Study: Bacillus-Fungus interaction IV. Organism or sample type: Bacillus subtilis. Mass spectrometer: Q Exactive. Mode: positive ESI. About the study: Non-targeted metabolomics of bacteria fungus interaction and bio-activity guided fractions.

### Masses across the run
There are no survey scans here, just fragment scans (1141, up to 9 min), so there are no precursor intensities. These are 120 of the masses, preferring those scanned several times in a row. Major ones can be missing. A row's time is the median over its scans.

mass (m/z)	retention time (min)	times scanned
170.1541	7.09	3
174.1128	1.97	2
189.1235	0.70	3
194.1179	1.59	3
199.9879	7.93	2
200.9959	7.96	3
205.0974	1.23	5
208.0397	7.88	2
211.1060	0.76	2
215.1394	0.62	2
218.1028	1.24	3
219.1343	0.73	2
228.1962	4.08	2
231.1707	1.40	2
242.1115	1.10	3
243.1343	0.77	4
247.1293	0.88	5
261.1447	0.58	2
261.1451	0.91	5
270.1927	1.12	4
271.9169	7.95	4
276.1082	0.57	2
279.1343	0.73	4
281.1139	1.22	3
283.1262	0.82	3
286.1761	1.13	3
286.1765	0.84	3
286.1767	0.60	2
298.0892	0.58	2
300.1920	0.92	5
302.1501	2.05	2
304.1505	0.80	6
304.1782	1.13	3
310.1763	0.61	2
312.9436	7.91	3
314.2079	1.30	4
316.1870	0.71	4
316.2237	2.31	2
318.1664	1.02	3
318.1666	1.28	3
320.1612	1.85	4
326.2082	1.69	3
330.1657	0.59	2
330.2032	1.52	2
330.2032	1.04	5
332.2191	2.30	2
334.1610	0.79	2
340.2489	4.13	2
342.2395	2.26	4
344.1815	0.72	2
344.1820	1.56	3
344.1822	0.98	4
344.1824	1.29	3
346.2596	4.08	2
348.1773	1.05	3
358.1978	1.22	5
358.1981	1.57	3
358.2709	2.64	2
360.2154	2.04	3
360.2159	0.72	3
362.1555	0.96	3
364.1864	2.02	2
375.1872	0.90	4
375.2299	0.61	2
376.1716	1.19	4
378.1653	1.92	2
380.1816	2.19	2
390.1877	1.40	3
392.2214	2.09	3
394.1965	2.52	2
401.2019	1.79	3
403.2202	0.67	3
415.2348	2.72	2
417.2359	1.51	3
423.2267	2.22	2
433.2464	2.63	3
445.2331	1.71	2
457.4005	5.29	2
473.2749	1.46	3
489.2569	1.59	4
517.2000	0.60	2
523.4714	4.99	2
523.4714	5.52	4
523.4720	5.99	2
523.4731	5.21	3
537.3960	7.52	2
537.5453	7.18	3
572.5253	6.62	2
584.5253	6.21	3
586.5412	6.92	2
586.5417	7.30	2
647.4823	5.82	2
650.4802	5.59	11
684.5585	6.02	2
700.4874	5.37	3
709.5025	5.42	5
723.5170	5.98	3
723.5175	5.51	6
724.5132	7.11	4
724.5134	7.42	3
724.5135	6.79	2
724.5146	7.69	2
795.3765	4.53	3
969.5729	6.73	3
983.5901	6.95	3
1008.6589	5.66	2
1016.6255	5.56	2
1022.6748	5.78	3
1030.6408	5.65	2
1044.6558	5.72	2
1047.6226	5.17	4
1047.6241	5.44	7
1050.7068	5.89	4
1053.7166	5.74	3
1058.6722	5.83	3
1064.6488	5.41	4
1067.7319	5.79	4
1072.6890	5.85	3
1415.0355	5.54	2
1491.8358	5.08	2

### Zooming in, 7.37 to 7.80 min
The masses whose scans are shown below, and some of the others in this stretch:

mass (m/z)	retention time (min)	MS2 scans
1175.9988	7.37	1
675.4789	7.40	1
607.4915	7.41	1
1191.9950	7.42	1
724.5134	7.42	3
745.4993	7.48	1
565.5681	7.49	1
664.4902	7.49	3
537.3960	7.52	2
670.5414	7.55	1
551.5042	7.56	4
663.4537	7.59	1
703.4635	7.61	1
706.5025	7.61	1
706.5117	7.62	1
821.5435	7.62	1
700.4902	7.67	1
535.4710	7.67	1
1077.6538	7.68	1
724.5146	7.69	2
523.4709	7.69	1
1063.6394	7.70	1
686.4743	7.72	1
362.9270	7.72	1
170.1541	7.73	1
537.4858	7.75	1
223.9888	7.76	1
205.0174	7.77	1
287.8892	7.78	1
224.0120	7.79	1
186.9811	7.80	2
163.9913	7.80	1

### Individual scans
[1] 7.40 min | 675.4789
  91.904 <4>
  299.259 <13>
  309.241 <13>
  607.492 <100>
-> Formula candidates: C38H68NaO8+ 0.28. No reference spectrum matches.

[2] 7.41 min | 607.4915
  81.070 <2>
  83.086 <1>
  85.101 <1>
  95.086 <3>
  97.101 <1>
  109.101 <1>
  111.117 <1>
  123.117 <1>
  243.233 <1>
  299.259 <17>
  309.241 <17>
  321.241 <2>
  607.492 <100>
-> Ion C35H68NaO6+, likely [M+Na]+ of C35H68O6; structure open. Estimated probability 0.85.
Annotated peaks: m/z 81.070 C6H9+; m/z 83.086 C6H11+; m/z 85.101 C6H13+; m/z 95.086 C7H11+; m/z 97.101 C7H13+; m/z 109.101 C8H13+; m/z 123.117 C9H15+; m/z 243.233 C15H31O2+; m/z 299.259 C18H35O3+; m/z 309.241 C17H34NaO3+; m/z 321.241 C18H34NaO3+; m/z 607.492 precursor

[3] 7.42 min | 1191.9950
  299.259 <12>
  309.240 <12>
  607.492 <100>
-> Elutes with scan 2, and together they fit one molecule, C35H68O6, as [M+Na]+ there and [2M+Na]+ here. That would make the ion C70H136NaO12+.

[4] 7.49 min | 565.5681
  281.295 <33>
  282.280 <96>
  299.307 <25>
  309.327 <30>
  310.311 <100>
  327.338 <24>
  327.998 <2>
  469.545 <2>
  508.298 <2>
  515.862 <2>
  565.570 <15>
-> Tentatively N-[2-(hexadecanoylamino)ethyl]octadecanamide, CCCCCCCCCCCCCCCCCC(=O)NCCNC(=O)CCCCCCCCCCCCCCC or a related isomer (C36H72N2O2, [M+H]+). Estimated probability 0.64.
Annotated peaks: m/z 281.295 C18H37N2+; m/z 282.280 C18H36NO+; m/z 299.307 C18H39N2O+; m/z 309.327 C20H41N2+; m/z 310.311 C20H40NO+; m/z 327.338 C20H43N2O+; m/z 565.570 precursor

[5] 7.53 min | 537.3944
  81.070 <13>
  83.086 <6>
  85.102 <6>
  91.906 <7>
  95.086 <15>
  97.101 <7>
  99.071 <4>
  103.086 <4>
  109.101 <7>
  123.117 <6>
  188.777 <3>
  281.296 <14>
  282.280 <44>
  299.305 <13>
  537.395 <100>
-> Formula candidates: C27H57N2O6S+ 0.75. Assuming C27H57N2O6S+: peaks explained: 299.305 C18H39N2O+, 282.280 C18H36NO+, 281.296 C18H37N2+, 123.117 C9H15+, 109.101 C8H13+, 97.101 C7H13+, 95.086 C7H11+, 85.102 C6H13+, 83.086 C6H11+, 81.070 C6H9+. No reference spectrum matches.

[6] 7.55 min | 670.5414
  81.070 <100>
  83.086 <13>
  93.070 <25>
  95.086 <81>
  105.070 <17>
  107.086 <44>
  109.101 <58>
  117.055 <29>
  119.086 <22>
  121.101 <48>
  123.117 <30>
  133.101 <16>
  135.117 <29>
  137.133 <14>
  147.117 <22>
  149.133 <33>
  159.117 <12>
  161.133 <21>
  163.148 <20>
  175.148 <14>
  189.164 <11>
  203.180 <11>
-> [M+NH4]+ of C42H68O5, probably CC(=O)OCC(COCC=C(C)CCC=C(C)CCC=C(C)CCC=C(C)CCC=C(C)CCC=C(C)CCC=C(C)C)OC(C)=O. Estimated probability 0.76.
Annotated peaks: m/z 81.070 C6H9+; m/z 83.086 C6H11+ from *CCC=C(C)C; m/z 93.070 C7H9+; m/z 95.086 C7H11+; m/z 105.070 C8H9+; m/z 107.086 C8H11+; m/z 109.101 C8H13+; m/z 117.055 C5H9O3+; m/z 119.086 C9H11+; m/z 121.101 C9H13+; m/z 123.117 C9H15+ from *C=C(C)CCC=C(C)C; m/z 133.101 C10H13+; m/z 135.117 C10H15+; m/z 137.133 C10H17+ from *CC=C(C)CCC=C(C)C; m/z 147.117 C11H15+; m/z 149.133 C11H17+; m/z 159.117 C12H15+; m/z 161.133 C12H17+; m/z 163.148 C12H19+; m/z 175.148 C13H19+; m/z 189.164 C14H21+; m/z 203.180 C15H23+
Candidates for C42H68O5 [M+NH4]+, with the chance of each: CC(=O)OCC(COCC=C(C)CCC=C(C)CCC=C(C)CCC=C(C)CCC=C(C)CCC=C(C)CCC=C(C)C)OC(C)=O, p=0.76; none of these, p=0.24

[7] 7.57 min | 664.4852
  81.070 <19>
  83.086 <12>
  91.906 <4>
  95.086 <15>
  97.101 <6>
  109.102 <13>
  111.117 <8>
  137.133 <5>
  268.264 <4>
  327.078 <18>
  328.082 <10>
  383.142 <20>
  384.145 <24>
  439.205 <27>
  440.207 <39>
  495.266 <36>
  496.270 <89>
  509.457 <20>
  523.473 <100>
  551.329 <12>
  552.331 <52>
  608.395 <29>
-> Small ions: 111.117 C8H15+, 109.102 C8H13+, 97.101 C7H13+, 95.086 C7H11+, 83.086 C6H11+, 81.070 C6H9+. No formula scored well. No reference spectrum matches.

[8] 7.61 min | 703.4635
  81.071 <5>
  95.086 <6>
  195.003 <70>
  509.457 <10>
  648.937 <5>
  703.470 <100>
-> Small ions: 95.086 C7H11+, 81.071 C6H9+. No formula scored well. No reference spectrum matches.

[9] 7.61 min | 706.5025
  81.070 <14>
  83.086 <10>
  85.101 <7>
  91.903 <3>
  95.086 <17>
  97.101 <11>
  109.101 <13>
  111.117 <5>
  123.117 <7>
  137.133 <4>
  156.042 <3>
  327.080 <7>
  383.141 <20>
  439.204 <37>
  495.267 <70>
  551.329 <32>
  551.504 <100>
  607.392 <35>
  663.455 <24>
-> The ion is C37H73NO9P+. Another ion of the same compound would help confirm this.

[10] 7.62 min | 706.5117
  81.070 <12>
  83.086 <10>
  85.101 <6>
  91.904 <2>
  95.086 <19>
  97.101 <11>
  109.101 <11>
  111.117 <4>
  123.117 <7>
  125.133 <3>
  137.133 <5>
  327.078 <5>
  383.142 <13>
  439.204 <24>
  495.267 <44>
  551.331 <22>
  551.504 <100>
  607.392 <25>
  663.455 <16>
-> Formula candidates: C37H72NO11+ 0.61. Assuming C37H72NO11+: assigned product ions: 551.504 C35H67O4+, 137.133 C10H17+, 123.117 C9H15+, 109.101 C8H13+, 97.101 C7H13+, 95.086 C7H11+, 85.101 C6H13+, 83.086 C6H11+, 81.070 C6H9+. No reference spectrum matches.

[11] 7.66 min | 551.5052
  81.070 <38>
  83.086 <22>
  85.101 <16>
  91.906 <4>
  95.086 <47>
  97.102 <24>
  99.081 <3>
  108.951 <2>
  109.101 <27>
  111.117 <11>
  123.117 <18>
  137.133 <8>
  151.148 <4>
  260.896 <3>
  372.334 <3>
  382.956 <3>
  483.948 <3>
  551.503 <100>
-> Best ion formula, uncertain: C35H67O4+.
Annotated peaks: m/z 81.070 C6H9+; m/z 83.086 C6H11+; m/z 85.101 C6H13+; m/z 95.086 C7H11+; m/z 97.102 C7H13+; m/z 99.081 C6H11O+; m/z 109.101 C8H13+; m/z 111.117 C8H15+; m/z 123.117 C9H15+; m/z 137.133 C10H17+; m/z 151.148 C11H19+; m/z 551.503 precursor

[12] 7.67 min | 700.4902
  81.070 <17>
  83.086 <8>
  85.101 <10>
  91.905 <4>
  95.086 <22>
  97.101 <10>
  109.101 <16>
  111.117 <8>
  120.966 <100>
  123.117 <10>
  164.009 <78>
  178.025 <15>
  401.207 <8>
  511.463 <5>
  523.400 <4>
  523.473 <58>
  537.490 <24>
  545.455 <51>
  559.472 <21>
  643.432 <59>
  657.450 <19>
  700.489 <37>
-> The ion is C36H72NNaO8P+. Estimated probability 0.97. Likely class: Glycerophospholipids.
Annotated peaks: m/z 81.070 C6H9+; m/z 83.086 C6H11+; m/z 85.101 C6H13+; m/z 95.086 C7H11+; m/z 97.101 C7H13+; m/z 109.101 C8H13+; m/z 111.117 C8H15+; m/z 123.117 C9H15+; m/z 164.009 C2H8NNaO4P+; m/z 178.025 C9H6O4+•; m/z 401.207 C18H35NaO6P+; m/z 523.473 C33H63O4+; m/z 537.490 C34H65O4+; m/z 559.472 C34H64NaO4+; m/z 643.432 C33H65NaO8P+ loss of C3H7N; m/z 657.450 C34H67NaO8P+ loss of C2H5N; m/z 700.489 precursor

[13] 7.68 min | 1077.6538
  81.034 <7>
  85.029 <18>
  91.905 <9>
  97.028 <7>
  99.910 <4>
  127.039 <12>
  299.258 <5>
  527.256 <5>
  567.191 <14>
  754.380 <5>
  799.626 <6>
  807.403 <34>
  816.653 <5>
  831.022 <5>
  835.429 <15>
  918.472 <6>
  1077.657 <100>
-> Small ions: 85.029 C4H5O2+, 81.034 C5H5O+. No formula scored well. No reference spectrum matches.

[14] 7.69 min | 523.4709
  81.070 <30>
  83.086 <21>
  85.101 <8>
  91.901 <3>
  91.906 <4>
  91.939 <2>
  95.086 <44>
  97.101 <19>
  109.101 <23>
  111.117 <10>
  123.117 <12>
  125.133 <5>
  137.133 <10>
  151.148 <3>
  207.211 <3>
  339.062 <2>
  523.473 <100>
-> Best ion formula, uncertain: C33H63O4+. Estimated probability 0.66.
Annotated peaks: m/z 81.070 C6H9+; m/z 83.086 C6H11+; m/z 85.101 C6H13+; m/z 95.086 C7H11+; m/z 97.101 C7H13+; m/z 109.101 C8H13+; m/z 111.117 C8H15+; m/z 123.117 C9H15+; m/z 125.133 C9H17+; m/z 137.133 C10H17+; m/z 151.148 C11H19+; m/z 207.211 C15H27+; m/z 523.473 precursor

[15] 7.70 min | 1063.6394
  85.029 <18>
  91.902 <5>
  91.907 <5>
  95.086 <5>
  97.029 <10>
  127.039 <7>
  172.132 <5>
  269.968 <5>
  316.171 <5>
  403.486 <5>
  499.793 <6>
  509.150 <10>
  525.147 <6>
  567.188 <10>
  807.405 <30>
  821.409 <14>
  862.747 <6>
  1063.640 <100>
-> Small ions: 127.039 C6H7O3+, 97.029 C5H5O2+, 95.086 C7H11+, 85.029 C4H5O2+. No formula scored well. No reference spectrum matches.

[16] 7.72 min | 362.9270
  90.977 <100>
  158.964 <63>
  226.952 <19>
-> Reads as salt cluster ion. Estimated probability 0.80.

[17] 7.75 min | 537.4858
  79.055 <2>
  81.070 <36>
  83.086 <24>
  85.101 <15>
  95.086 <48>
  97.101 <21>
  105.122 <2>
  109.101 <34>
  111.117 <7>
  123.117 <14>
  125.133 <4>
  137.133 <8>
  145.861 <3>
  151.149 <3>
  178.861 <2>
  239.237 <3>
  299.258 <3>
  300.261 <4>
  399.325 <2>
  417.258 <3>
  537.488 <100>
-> Small ions: 151.149 C11H19+, 137.133 C10H17+, 125.133 C9H17+, 123.117 C9H15+, 111.117 C8H15+, 109.101 C8H13+, 97.101 C7H13+, 95.086 C7H11+, 85.101 C6H13+, 83.086 C6H11+, 81.070 C6H9+. No formula scored well. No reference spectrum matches.

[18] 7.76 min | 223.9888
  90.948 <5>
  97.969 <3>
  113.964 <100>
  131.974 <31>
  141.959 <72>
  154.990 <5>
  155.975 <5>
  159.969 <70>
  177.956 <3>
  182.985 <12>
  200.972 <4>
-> Reads as inorganic or metal-containing ion. Estimated probability 0.80.

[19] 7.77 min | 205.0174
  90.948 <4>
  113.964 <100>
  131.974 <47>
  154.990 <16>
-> Reads as inorganic or metal-containing ion. Estimated probability 0.80.

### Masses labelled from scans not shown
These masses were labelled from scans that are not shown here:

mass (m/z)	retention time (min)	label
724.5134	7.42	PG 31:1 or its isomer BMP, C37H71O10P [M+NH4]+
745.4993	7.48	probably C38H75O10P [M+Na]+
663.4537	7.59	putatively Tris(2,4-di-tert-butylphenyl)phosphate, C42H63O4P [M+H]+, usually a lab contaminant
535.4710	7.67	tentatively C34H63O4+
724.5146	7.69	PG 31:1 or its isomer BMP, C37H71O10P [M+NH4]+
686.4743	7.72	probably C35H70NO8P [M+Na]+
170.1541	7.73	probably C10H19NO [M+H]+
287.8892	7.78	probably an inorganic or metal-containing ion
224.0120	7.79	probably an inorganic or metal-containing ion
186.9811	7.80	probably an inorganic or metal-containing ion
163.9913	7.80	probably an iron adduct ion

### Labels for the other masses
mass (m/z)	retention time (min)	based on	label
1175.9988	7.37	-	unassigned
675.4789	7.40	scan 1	unassigned
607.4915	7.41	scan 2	probably C35H68O6 [M+Na]+
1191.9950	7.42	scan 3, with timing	probably [2M+Na]+ of the molecule that gives 607.4915 (C35H68O6)
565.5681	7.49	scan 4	tentatively N-[2-(hexadecanoylamino)ethyl]octadecanamide or an isomer, C36H72N2O2 [M+H]+, usually a lab contaminant
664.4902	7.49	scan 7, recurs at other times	unassigned (perhaps background, or a peak's tail)
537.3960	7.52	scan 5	unassigned
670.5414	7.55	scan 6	likely CC(=O)OCC(COCC=C(C)CCC=C(C)CCC=C(C)CCC=C(C)CCC=C(C)CCC=C(C)CCC=C(C)C)OC(C)=O, C42H68O5 [M+NH4]+
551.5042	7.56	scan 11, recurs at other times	tentatively C35H67O4+ (perhaps background, or a peak's tail)
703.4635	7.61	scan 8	unassigned
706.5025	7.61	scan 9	probably C37H73NO9P+
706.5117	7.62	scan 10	unassigned
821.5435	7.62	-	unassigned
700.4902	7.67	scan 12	C36H72NNaO8P+
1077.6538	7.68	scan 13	unassigned
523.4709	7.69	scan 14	tentatively C33H63O4+
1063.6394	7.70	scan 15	unassigned
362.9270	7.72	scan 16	probably a salt cluster ion
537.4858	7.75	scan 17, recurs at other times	unassigned (perhaps background, or a peak's tail)
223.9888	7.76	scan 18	probably an inorganic or metal-containing ion
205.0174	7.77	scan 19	probably an inorganic or metal-containing ion

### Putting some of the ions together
- At 7.41 min, 2 masses probably come from one molecule, C35H68O6: 607.4915 [M+Na]+ and 1191.9950 [2M+Na]+.